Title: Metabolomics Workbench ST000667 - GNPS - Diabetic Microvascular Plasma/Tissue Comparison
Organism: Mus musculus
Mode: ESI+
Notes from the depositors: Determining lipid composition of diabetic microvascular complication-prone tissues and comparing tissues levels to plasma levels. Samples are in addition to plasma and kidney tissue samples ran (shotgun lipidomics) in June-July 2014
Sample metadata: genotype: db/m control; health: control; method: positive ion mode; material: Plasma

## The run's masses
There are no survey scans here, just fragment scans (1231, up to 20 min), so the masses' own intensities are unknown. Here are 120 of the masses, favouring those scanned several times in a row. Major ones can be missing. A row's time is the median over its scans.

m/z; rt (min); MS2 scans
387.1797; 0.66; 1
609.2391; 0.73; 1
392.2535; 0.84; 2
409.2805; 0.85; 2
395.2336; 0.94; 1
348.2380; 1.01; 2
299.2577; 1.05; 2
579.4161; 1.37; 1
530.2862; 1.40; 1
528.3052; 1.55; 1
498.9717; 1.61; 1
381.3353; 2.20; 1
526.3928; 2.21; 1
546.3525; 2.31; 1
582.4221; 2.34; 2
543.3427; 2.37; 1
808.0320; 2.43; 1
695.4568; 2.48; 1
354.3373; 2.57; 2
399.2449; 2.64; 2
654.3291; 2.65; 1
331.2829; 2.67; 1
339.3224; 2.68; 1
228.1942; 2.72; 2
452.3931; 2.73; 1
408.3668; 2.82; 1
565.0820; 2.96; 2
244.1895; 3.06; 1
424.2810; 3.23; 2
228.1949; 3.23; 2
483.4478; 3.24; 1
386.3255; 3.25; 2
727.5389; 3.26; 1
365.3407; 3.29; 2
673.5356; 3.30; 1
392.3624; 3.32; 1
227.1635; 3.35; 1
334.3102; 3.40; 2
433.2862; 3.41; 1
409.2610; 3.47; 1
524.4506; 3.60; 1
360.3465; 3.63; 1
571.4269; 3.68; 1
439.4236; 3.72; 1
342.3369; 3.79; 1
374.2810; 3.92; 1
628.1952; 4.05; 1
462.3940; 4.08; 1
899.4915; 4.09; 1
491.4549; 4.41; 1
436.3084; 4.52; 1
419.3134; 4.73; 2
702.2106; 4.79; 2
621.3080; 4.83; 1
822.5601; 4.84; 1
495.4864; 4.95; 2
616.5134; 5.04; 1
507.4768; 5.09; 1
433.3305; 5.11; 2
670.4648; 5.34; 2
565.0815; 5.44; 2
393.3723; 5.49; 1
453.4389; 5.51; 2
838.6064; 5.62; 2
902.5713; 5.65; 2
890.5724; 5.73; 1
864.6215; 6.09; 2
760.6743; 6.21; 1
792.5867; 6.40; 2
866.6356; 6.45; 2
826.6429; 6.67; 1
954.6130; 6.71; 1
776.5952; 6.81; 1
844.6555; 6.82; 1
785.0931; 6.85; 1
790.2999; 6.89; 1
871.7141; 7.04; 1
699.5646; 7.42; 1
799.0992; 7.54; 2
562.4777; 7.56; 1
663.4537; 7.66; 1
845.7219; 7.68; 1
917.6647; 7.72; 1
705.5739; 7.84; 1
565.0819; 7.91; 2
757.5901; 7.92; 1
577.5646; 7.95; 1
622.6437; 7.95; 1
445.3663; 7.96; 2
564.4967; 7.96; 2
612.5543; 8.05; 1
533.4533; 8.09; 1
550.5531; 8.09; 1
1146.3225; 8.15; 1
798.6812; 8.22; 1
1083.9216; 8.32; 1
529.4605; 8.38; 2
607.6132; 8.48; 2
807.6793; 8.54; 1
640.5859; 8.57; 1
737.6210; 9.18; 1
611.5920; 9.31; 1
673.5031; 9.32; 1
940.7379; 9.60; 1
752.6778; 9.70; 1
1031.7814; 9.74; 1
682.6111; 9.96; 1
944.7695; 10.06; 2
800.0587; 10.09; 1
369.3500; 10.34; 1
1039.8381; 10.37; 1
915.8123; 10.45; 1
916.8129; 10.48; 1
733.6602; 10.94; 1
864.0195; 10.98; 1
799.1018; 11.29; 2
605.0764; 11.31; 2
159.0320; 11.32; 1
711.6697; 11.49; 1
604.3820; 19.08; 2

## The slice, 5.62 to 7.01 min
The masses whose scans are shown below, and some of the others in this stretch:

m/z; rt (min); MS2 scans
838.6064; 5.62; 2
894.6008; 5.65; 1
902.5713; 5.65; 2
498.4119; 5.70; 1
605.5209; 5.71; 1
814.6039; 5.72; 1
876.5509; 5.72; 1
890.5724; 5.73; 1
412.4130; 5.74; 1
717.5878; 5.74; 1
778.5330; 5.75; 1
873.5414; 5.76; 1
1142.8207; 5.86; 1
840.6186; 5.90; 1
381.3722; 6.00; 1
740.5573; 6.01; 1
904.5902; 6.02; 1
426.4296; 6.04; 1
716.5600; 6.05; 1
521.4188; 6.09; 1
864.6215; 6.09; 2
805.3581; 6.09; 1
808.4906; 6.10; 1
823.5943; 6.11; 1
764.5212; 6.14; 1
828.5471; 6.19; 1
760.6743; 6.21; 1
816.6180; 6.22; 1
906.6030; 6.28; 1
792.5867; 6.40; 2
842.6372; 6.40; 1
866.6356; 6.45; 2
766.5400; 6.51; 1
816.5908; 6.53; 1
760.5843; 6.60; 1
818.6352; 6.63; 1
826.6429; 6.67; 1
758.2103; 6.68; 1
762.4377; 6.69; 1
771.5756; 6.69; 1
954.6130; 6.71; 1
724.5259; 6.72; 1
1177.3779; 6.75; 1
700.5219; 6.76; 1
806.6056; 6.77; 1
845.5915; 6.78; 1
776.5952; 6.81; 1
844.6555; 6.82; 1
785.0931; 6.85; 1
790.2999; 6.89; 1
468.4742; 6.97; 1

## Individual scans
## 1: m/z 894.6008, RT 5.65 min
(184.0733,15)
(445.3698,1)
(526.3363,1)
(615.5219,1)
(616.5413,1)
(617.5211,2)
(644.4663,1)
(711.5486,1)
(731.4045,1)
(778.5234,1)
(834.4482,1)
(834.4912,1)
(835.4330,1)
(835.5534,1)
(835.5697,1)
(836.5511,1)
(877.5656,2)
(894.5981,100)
Level 4: C53H85NO8P+.
Peak assignments:
- 894.5981: precursor
- 835.5697: C51H80O7P+ (loss of C2H5NO)
- 616.5413: C36H75NO4P+
- 184.0733: C5H15NO4P+

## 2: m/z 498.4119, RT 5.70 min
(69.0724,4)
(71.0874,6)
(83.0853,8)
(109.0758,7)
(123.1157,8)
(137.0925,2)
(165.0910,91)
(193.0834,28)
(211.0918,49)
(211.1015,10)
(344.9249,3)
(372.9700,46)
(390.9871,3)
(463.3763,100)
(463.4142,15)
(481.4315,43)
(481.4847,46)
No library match. No confident formula. Neutral losses: H2O + NH3 to 463.3763. Low-mass fragments fit 109.0758 C6H9N2+, 83.0853 C6H11+.

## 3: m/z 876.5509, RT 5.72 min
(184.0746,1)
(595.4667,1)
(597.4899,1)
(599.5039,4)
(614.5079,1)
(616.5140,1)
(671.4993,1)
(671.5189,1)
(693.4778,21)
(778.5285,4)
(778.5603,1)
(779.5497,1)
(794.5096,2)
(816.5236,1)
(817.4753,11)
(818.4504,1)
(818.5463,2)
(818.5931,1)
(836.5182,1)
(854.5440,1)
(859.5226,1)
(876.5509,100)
Likely formula C50H80NO8P ([M+Na]+, ion C50H80NNaO8P+). Confidence 0.86. Likely class: Glycerophospholipids.
Peak assignments:
- 876.5509: precursor
- 859.5226: C50H77NaO8P+ (loss of NH3)
- 817.4753: C47H71NaO8P+ (loss of C3H9N)

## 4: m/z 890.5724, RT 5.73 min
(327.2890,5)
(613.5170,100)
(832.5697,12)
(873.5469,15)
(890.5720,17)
Lipid: PI 37:4 (C46H81O13P, [M+NH4]+).
Peak assignments:
- 890.5720: precursor
- 873.5469: C46H82O13P+ (loss of NH3)
- 832.5697: C44H83NO11P+ (loss of C2H2O2)
- 613.5170: C40H69O4+
- 327.2890: C20H39O3+

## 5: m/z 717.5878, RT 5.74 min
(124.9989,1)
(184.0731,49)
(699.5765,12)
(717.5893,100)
[M+H]+ of SM 35:1;O2, C40H81N2O6P. Confidence 0.98.
Peak assignments:
- 717.5893: precursor
- 699.5765: C40H80N2O5P+ (loss of H2O)
- 184.0731: C5H15NO4P+

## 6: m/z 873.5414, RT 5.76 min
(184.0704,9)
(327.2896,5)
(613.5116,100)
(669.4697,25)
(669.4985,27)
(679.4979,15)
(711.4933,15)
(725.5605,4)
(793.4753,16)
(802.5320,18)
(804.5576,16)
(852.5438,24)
Appears at about the same time as scan 4, and together they fit one molecule, C46H81O13P, as [M+NH4]+ there and [M+H]+ here. A weak lead: PI 37:4, C46H81O13P, [M+H]+. This scan alone may not settle the call. Confidence 0.65.
Peak assignments:
- 802.5320: C43H79O11P+•
- 669.4985: C38H69O9+
- 669.4697: C34H70O10P+
- 327.2896: C20H39O3+

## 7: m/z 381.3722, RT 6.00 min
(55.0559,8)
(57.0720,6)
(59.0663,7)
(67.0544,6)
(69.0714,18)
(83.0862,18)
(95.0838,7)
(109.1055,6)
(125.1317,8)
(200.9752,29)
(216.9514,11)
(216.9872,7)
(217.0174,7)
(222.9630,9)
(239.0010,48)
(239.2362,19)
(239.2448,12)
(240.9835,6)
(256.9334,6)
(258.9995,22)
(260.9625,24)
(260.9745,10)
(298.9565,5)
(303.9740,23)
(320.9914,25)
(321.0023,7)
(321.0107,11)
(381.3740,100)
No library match. No confident formula. Low-mass fragments fit 125.1317 C9H17+, 83.0862 C6H11+, 67.0544 C5H7+.

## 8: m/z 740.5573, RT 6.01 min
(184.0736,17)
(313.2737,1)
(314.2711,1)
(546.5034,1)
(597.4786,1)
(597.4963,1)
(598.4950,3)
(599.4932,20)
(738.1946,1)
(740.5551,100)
Level 3: PC O-34:4 | C42H78NO7P | [M+H]+.
Peak assignments:
- 740.5551: precursor
- 598.4950: C35H69NO4P+ (loss of C7H10O3)
- 313.2737: C19H37O3+
- 184.0736: C5H15NO4P+

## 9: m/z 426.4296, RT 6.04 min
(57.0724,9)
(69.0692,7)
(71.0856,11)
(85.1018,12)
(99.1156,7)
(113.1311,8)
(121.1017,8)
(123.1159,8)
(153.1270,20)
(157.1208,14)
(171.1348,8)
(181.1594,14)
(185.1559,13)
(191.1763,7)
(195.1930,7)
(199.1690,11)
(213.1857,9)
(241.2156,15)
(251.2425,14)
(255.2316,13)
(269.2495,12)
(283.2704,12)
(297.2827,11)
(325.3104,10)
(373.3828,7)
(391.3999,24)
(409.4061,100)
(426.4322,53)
Tentative composition C27H56NO2+. Confidence 0.80.
Peak assignments:
- 426.4322: precursor
- 409.4061: C27H53O2+ (loss of NH3)
- 373.3828: C27H49+ (loss of 2 H2O + NH3)
- 325.3104: C21H41O2+ (loss of C6H15N)
- 269.2495: C17H33O2+ (loss of C10H23N)
- 255.2316: C16H31O2+ (loss of C11H25N)
- 241.2156: C15H29O2+ (loss of C12H27N)
- 213.1857: C13H25O2+
- 199.1690: C12H23O2+
- 181.1594: C12H21O+
- 153.1270: C10H17O+
- 121.1017: C9H13+
- 85.1018: C6H13+
- 71.0856: C5H11+
- 69.0692: C5H9+

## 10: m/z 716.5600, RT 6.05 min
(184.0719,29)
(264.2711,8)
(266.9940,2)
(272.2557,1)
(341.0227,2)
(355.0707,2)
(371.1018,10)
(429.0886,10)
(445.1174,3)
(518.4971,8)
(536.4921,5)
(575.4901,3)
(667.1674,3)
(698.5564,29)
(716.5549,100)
[M+H]+ of PC O-32:2, C40H78NO7P (rule-based lipid annotation).
Peak assignments:
- 716.5549: precursor
- 518.4971: C34H64NO2+ (loss of C6H15O5P)

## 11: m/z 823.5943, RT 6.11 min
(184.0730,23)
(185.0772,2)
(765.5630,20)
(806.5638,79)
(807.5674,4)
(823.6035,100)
Tentative composition C46H84N2O8P+. Another ion of the same compound would help confirm this.

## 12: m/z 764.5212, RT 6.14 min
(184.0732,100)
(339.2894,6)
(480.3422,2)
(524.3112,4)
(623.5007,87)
Ion formula C43H75NO8P+; adduct and structure open. Confidence 0.99. Likely class: Glycerophospholipids.
Peak assignments:
- 339.2894: C21H39O3+
- 184.0732: C5H15NO4P+

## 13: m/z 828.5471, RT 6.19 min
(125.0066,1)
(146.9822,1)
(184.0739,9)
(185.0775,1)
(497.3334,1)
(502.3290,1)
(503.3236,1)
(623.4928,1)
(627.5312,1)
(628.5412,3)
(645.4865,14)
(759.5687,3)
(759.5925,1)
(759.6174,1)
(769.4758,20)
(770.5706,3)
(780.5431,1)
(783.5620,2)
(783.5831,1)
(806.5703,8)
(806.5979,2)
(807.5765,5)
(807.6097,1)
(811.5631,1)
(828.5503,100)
Likely formula C46H80NO8P ([M+Na]+, ion C46H80NNaO8P+). Confidence 0.74. Likely class: Glycerophospholipids.
Peak assignments:
- 828.5503: precursor
- 769.4758: C43H71NaO8P+ (loss of C3H9N)
- 759.5687: C46H80O6P+ (loss of NNaO2)

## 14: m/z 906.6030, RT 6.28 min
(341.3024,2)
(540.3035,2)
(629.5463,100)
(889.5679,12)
phosphatidylinositol; PI 38:3; C47H85O13P; [M+NH4]+.

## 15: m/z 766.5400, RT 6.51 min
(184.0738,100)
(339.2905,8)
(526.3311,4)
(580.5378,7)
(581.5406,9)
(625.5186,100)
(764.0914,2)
Ion formula C43H77NO8P+; adduct and structure open. Confidence 1.00. Likely class: Glycerophospholipids.
Peak assignments:
- 526.3311: C28H49NO6P+
- 339.2905: C21H39O3+
- 184.0738: C5H15NO4P+

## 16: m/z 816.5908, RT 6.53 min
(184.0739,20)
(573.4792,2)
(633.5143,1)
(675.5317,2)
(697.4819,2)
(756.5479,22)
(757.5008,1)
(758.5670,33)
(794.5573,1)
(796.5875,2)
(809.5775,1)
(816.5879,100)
Lipid: PC O-40:8 (C48H82NO7P, [M+H]+).
Peak assignments:
- 816.5879: precursor
- 758.5670: C46H79O6P+•
- 756.5479: C46H77O6P+•
- 184.0739: C5H15NO4P+

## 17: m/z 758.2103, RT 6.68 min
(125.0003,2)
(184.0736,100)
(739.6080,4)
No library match. Ranked ion formulas (unconfirmed): C25H45NO23P+, score 0.08.

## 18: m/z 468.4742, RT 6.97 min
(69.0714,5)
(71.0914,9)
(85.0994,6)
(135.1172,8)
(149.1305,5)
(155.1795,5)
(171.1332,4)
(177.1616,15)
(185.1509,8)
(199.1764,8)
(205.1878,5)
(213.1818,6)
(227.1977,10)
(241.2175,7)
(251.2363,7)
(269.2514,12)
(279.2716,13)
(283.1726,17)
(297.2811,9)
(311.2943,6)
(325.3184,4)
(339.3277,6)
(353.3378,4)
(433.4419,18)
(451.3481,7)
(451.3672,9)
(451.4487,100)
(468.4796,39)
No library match. No confident formula. Neutral losses: NH3 to 451.4487. Low-mass fragments fit 155.1795 C11H23+, 135.1172 C10H15+.

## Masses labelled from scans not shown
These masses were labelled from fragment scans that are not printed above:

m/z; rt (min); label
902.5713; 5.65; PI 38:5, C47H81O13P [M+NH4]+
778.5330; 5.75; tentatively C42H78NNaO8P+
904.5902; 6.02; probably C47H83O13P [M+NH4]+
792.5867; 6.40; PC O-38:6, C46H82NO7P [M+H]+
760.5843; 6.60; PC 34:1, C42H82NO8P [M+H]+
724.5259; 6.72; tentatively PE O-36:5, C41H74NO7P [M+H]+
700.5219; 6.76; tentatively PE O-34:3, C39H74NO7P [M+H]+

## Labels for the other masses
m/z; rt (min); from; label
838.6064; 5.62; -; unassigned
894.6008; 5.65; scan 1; C53H85NO8P+
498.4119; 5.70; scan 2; unassigned
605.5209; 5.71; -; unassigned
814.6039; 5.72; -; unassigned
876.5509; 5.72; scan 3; probably C50H80NO8P [M+Na]+
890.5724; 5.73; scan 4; PI 37:4, C46H81O13P [M+NH4]+
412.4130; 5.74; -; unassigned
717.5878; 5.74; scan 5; SM 35:1;O2, C40H81N2O6P [M+H]+
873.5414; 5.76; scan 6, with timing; probably [M+H]+ of the molecule that gives 890.5724 (PI 37:4)
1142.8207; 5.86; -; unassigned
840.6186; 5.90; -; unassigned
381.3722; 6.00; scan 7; unassigned
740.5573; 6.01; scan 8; PC O-34:4, C42H78NO7P [M+H]+
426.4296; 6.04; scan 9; tentatively C27H56NO2+
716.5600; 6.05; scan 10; PC O-32:2, C40H78NO7P [M+H]+
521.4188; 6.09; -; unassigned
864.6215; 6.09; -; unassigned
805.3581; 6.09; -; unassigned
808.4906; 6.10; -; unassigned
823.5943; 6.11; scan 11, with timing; probably [M+NH4]+ of the molecule that gives 828.5471 (C46H80NO8P)
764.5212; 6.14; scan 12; C43H75NO8P+
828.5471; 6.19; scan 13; probably C46H80NO8P [M+Na]+
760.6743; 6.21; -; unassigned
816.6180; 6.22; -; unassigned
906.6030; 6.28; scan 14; PI 38:3, C47H85O13P [M+NH4]+
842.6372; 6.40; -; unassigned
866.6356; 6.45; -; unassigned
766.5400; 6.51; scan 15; C43H77NO8P+
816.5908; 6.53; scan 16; PC O-40:8, C48H82NO7P [M+H]+
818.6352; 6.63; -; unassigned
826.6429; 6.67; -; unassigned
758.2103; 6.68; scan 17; unassigned
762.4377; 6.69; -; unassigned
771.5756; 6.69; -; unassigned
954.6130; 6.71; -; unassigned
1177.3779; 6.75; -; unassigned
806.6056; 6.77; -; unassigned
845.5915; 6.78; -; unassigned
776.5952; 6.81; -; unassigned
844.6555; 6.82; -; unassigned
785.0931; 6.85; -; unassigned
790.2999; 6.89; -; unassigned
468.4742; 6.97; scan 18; unassigned

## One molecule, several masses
- At 5.73 min, 2 masses probably come from one molecule, PI 37:4 (C46H81O13P): 890.5724 [M+NH4]+ and 873.5414 [M+H]+.
- At 6.19 min, 2 masses probably come from one molecule, C46H80NO8P: 828.5471 [M+Na]+ and 823.5943 [M+NH4]+.